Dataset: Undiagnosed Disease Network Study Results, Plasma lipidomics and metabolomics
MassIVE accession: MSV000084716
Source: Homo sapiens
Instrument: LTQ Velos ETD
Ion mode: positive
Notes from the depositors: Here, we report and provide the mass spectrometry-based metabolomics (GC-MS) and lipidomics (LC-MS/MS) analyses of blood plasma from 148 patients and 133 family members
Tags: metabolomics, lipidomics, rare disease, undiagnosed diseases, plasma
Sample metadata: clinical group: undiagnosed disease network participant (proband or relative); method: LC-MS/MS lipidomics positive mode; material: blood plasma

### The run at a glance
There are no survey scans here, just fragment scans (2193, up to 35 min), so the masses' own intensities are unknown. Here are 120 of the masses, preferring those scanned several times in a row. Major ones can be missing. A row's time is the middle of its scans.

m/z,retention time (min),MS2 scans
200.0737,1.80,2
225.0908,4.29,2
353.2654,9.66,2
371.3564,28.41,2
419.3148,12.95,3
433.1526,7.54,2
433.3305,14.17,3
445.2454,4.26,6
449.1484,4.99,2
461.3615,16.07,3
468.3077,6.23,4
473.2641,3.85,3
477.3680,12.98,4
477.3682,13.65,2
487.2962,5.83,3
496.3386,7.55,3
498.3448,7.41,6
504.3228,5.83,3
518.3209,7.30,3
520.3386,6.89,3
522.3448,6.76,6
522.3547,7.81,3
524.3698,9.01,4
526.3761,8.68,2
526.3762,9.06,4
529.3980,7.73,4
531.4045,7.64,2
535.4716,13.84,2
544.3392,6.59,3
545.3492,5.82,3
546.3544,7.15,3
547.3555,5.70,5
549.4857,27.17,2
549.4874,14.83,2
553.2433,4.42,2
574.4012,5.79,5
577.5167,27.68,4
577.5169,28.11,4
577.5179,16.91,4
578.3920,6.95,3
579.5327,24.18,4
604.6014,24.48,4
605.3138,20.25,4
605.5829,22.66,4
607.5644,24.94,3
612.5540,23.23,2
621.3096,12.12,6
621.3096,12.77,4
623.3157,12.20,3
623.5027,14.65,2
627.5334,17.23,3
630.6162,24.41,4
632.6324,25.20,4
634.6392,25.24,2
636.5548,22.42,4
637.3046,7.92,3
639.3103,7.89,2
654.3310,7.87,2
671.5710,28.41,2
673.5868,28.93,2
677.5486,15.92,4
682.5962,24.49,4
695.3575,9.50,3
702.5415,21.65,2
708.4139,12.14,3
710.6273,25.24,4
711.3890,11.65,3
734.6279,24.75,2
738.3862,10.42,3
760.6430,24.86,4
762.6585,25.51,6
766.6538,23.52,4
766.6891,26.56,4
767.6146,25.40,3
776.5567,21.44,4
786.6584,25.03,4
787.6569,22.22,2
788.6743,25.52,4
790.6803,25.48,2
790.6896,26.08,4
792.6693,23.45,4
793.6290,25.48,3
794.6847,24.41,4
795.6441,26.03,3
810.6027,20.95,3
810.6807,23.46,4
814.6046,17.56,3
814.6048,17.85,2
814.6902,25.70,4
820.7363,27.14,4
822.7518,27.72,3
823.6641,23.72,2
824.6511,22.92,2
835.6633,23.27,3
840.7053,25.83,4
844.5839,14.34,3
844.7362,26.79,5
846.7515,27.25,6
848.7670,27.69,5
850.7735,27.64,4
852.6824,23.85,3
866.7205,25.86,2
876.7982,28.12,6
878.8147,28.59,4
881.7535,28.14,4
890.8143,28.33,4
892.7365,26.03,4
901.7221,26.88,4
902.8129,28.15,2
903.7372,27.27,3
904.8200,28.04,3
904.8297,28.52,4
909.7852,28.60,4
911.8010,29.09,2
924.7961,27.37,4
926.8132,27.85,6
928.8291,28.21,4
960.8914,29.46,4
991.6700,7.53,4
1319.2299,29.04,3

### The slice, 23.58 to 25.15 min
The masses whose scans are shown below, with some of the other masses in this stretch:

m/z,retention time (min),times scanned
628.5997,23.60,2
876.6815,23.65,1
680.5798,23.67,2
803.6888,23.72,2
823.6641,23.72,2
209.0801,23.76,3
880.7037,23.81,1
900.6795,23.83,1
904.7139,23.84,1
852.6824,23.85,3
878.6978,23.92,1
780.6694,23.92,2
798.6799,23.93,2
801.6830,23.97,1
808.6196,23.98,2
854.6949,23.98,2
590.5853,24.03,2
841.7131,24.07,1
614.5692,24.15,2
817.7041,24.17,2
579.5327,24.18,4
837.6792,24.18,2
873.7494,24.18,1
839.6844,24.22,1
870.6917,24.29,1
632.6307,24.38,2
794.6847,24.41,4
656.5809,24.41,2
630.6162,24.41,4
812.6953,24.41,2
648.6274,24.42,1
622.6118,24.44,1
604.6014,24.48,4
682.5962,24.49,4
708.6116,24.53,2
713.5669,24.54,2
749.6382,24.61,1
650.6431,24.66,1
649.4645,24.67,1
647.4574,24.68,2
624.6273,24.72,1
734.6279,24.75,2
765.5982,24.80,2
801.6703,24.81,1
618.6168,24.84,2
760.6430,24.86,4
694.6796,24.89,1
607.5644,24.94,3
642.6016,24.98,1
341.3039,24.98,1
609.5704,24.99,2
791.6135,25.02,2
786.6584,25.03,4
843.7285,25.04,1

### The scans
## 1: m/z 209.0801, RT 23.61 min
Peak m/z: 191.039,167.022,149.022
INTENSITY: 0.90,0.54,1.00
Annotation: Tentative composition C11H13O4+. This scan alone may not settle the call. Much of the strong signal is not assigned to this ion.

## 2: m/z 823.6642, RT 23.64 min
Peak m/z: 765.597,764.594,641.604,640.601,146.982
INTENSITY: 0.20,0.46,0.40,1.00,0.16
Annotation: Likely formula C46H93N2O6P ([M+Na]+, ion C46H93N2NaO6P+). (p = 0.98). Class: Sphingolipids.
Peaks: 146.982 C2H5NaO4P+ | 764.594 C43H84NNaO6P+ loss of C3H9N

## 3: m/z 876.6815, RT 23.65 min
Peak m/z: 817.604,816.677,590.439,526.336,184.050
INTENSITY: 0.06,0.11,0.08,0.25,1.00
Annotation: Tentative composition C52H95NO7P+. This scan alone may not settle the call. (p = 0.75).
Peaks: 816.677 C51H93O5P+•

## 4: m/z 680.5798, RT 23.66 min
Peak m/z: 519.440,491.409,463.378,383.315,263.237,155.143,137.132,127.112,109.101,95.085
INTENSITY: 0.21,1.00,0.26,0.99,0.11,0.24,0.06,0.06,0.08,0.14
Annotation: [M+NH4]+ of TG 38:2, C41H74O6 (rule-based lipid annotation).
Peaks: 95.085 C7H11+ | 109.101 C8H13+ | 127.112 C8H15O+ | 137.132 C10H17+ | 155.143 C10H19O+ | 263.237 C18H31O+ | 383.315 C23H43O4+ | 463.378 C29H51O4+ | 491.409 C31H55O4+ loss of C10H23NO2 | 519.440 C33H59O4+ loss of C8H19NO2

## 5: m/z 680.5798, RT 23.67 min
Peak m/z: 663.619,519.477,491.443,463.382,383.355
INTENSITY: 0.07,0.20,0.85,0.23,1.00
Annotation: Tentative composition C41H78NO6+.

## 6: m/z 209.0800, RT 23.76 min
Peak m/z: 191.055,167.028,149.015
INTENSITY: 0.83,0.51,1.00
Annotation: Tentative composition C11H13O4+. This scan alone may not settle the call. Much of the strong signal is not assigned to this ion.

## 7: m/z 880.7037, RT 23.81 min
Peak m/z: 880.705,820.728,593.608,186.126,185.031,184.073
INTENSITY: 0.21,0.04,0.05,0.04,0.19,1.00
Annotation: Tentative composition C52H97NO7P+. The selected precursor is its M+2 isotope peak. (p = 0.51)

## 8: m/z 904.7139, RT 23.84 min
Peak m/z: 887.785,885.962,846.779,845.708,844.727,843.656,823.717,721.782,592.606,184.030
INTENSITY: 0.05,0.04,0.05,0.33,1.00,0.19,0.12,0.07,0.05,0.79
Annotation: Tentatively the lipid PC O-46:6 (C54H98NO7P, [M+H]+). This scan alone may not settle the call. (p = 0.69)

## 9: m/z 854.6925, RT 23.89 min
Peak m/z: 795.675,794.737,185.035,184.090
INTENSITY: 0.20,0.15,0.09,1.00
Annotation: Tentative composition C50H97NO7P+. This scan alone may not settle the call.

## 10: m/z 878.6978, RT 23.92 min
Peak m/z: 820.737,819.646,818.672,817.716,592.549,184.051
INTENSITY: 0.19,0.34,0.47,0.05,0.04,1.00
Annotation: Likely formula C52H96NO7P ([M+H]+, ion C52H97NO7P+). This scan alone may not settle the call. (p = 0.78).
Peaks: 184.051 C12H8O2+• | 819.646 C49H90NO6P+•

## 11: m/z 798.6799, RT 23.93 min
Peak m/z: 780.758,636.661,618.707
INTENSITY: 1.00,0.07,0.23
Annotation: Tentative composition C47H92NO8+. Much of the strong signal is not assigned to this ion.

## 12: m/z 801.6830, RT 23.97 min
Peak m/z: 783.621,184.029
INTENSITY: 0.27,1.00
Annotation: Tentatively the lipid SM 41:1;O2 (C46H93N2O6P, [M+H]+). This scan alone may not settle the call. (p = 0.69).
Peaks: 184.029 C8H9O3P+•

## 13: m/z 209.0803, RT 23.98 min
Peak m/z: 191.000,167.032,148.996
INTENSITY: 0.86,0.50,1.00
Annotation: Tentative composition C11H13O4+. This scan alone may not settle the call. Much of the strong signal is not assigned to this ion.

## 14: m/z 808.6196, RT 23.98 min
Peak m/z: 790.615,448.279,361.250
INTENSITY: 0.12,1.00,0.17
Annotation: Tentative composition C47H87NO7P+.

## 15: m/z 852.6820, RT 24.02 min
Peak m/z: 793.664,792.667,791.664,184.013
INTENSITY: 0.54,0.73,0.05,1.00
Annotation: Tentative composition C50H95NO7P+. This scan alone may not settle the call.

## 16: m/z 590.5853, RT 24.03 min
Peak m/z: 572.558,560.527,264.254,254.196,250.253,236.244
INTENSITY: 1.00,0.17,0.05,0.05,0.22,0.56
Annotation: Tentative composition C39H76NO2+.

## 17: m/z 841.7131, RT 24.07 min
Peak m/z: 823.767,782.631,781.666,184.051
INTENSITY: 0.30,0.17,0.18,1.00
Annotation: Likely the lipid SM 44:2;O2 (C49H97N2O6P, [M+H]+). This scan alone may not settle the call. (p = 0.76).
Peaks: 184.051 C12H8O2+•

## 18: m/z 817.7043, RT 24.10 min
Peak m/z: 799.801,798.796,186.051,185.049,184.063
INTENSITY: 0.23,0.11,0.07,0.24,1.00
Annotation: Tentative composition C47H96N2O6P+. The selected precursor is its M+2 isotope peak.

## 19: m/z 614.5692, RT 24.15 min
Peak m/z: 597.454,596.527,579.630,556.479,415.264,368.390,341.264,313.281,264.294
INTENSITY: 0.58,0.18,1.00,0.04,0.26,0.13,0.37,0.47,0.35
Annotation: Tentative composition C37H76NO5+. This scan alone may not settle the call.

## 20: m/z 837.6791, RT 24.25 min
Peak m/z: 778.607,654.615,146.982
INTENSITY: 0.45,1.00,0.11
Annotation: Likely the lipid SM 42:1;O2 (C47H95N2O6P, [M+Na]+). (p = 0.83).
Peaks: 146.982 C2H5NaO4P+ | 778.607 C44H86NNaO6P+ loss of C3H9N

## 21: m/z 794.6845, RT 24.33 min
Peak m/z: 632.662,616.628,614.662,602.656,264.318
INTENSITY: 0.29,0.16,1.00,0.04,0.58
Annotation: The ion is C48H92NO7+. This scan alone may not settle the call.

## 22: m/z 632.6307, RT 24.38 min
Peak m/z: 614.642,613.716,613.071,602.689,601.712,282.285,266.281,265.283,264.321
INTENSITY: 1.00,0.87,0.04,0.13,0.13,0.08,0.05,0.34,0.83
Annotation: The ion is C42H82NO2+. This scan alone may not settle the call. Much of the strong signal is not assigned to this ion.

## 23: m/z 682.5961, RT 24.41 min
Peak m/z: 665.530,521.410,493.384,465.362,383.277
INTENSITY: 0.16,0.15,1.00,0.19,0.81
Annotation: The ion is C41H80NO6+. This scan alone may not settle the call. Much of the strong signal is not assigned to this ion.

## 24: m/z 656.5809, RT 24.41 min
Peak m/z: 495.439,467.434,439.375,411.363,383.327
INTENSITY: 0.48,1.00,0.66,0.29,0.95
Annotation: The ion is C39H78NO6+.

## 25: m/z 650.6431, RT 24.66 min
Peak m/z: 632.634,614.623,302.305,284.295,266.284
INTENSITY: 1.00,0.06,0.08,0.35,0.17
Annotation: Tentatively the lipid Cer 42:1;O2 (C42H83NO3, [M+H]+). (p = 0.67).
Peaks: 266.284 C18H36N+ | 284.295 C18H38NO+ | 302.305 C18H40NO2+ | 614.623 C42H80NO+ loss of 2 H2O | 632.634 C42H82NO2+ loss of H2O

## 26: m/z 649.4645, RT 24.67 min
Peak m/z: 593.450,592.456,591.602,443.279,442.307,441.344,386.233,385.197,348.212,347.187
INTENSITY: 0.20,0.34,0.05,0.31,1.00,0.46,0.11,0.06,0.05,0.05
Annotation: Tentative composition C42H64O3P+. The selected precursor is its M+2 isotope peak.

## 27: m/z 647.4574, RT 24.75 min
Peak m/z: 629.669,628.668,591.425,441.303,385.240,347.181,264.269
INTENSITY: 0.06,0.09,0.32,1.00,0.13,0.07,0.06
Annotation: The ion is C42H64O3P+. This scan alone may not settle the call.

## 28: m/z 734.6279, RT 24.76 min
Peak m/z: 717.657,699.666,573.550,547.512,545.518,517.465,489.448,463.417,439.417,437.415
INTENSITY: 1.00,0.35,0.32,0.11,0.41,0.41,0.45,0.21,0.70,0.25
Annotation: Tentative composition C45H84NO6+. This scan alone may not settle the call.

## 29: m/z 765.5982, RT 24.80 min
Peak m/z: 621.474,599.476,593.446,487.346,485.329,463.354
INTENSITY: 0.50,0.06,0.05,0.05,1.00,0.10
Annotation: The ion is C47H82NaO6+. This scan alone may not settle the call.

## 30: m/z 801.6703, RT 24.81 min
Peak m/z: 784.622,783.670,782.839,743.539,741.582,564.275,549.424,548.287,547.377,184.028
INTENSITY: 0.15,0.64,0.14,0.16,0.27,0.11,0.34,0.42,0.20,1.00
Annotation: Tentative composition C49H89N2O6+. Another ion of the same compound would help confirm this.

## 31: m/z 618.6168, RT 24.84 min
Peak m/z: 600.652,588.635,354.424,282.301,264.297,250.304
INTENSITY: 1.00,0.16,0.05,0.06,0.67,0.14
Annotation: The ion is C41H80NO2+. This scan alone may not settle the call. Much of the strong signal is not assigned to this ion.

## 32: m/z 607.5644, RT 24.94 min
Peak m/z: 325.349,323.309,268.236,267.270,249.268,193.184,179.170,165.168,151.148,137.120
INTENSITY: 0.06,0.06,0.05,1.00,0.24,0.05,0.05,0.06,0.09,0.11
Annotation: The ion is C39H75O4+. This scan alone may not settle the call.

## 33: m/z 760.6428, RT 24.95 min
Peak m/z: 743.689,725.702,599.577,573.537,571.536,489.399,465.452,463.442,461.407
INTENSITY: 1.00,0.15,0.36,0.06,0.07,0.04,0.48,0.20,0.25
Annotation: Tentative composition C47H86NO6+.

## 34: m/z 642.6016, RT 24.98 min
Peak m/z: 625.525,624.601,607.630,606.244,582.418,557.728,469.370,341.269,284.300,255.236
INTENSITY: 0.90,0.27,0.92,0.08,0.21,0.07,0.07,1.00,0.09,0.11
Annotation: Tentative composition C39H80NO5+.

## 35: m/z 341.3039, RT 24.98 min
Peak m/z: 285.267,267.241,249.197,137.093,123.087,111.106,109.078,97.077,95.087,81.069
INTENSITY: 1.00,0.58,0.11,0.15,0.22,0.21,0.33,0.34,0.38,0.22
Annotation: Tentative composition C21H41O3+. This scan alone may not settle the call. Much of the strong signal is not assigned to this ion.

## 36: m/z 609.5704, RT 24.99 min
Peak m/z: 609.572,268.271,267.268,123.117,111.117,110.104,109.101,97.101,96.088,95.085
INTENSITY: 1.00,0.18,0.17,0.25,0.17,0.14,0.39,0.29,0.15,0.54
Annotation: Tentative composition C39H75O4+. The selected precursor is its M+2 isotope peak. (p = 0.54)

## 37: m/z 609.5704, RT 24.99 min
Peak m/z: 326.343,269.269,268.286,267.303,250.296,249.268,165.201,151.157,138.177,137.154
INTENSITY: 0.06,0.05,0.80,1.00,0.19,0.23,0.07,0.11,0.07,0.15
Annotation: Tentative composition C39H75O4+. The selected precursor is its M+2 isotope peak.

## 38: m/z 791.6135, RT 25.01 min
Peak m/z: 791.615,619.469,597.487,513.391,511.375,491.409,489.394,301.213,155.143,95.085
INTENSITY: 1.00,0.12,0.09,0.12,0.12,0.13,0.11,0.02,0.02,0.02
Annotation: Tentative composition C49H84NaO6+.
Peaks: 95.085 C7H11+ | 155.143 C10H19O+ | 301.213 C18H30NaO2+ | 489.394 C31H53O4+ | 491.409 C31H55O4+ | 619.469 C39H64NaO4+ loss of C10H20O2 | 791.615 C49H84NaO6+ precursor

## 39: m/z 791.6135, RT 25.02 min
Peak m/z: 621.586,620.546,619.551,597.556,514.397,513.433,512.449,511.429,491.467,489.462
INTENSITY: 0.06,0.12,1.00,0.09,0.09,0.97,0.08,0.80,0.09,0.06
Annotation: The ion is C49H84NaO6+. This scan alone may not settle the call.

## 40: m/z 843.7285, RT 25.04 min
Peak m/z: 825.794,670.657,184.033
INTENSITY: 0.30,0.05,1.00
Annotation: Tentative composition C49H100N2O6P+. This scan alone may not settle the call.

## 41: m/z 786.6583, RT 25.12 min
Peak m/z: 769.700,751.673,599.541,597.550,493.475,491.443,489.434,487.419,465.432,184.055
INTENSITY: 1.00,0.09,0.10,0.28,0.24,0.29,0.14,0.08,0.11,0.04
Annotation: The ion is C49H88NO6+. This scan alone may not settle the call.

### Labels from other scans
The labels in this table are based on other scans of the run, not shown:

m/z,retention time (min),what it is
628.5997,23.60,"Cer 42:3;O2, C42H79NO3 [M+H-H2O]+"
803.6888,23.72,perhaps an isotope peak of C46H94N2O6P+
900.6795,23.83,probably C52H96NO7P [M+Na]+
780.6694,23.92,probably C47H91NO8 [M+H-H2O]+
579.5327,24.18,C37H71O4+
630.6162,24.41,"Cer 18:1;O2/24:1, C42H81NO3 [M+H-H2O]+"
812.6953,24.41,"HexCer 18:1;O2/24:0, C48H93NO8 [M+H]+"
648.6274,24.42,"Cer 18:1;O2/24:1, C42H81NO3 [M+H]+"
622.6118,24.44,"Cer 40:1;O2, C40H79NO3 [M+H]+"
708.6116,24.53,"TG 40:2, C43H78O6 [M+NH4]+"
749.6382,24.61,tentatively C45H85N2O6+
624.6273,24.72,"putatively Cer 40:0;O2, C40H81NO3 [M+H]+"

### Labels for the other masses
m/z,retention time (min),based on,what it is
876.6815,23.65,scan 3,tentatively C52H95NO7P+
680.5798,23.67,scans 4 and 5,"TG 38:2, C41H74O6 [M+NH4]+"
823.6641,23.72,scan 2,probably C46H93N2O6P [M+Na]+
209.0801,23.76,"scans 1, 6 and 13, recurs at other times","tentatively C11H13O4+ (the spectrum may be mixed) (perhaps background, or a peak's tail)"
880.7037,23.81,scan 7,perhaps an isotope peak of C52H97NO7P+
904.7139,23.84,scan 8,"tentatively PC O-46:6, C54H98NO7P [M+H]+"
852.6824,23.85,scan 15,tentatively C50H95NO7P+
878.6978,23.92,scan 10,probably C52H96NO7P [M+H]+
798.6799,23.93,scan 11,tentatively C47H92NO8+ (the spectrum may be mixed)
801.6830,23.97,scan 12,"tentatively SM 41:1;O2, C46H93N2O6P [M+H]+"
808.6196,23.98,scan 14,tentatively C47H87NO7P+
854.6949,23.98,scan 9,tentatively C50H97NO7P+
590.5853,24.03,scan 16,tentatively C39H76NO2+
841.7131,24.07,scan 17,"likely SM 44:2;O2, C49H97N2O6P [M+H]+"
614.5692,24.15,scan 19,tentatively C37H76NO5+
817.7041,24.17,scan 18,perhaps an isotope peak of C47H96N2O6P+
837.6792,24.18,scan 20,"likely SM 42:1;O2, C47H95N2O6P [M+Na]+"
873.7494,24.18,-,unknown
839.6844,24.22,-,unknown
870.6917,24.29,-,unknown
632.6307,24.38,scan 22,probably C42H82NO2+ (the spectrum may be mixed)
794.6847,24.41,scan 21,probably C48H92NO7+
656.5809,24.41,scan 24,probably C39H78NO6+
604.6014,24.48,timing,probably [M+H-H2O]+ of the molecule that gives 622.6118 (Cer 40:1;O2)
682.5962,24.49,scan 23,probably C41H80NO6+ (the spectrum may be mixed)
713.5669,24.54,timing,probably [M+Na]+ of the molecule that gives 708.6116 (TG 40:2)
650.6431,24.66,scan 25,"tentatively Cer 42:1;O2, C42H83NO3 [M+H]+"
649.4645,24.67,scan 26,perhaps an isotope peak of C42H64O3P+
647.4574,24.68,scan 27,probably C42H64O3P+
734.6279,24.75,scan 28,tentatively C45H84NO6+
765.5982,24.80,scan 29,probably C47H82NaO6+
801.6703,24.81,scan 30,tentatively C49H89N2O6+
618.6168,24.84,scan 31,probably C41H80NO2+ (the spectrum may be mixed)
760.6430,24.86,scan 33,tentatively C47H86NO6+
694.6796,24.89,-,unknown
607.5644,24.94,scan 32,probably C39H75O4+
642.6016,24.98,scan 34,tentatively C39H80NO5+
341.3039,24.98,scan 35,tentatively C21H41O3+ (the spectrum may be mixed)
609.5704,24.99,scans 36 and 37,perhaps an isotope peak of C39H75O4+
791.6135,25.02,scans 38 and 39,tentatively C49H84NaO6+
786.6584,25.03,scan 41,probably C49H88NO6+
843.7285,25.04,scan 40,tentatively C49H100N2O6P+

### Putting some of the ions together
- At 24.44 min, 2 masses probably come from one molecule, Cer 40:1;O2 (C40H79NO3): 622.6118 [M+H]+ and 604.6014 [M+H-H2O]+.
- At 24.53 min, 2 masses probably come from one molecule, TG 40:2 (C43H78O6): 708.6116 [M+NH4]+ and 713.5669 [M+Na]+.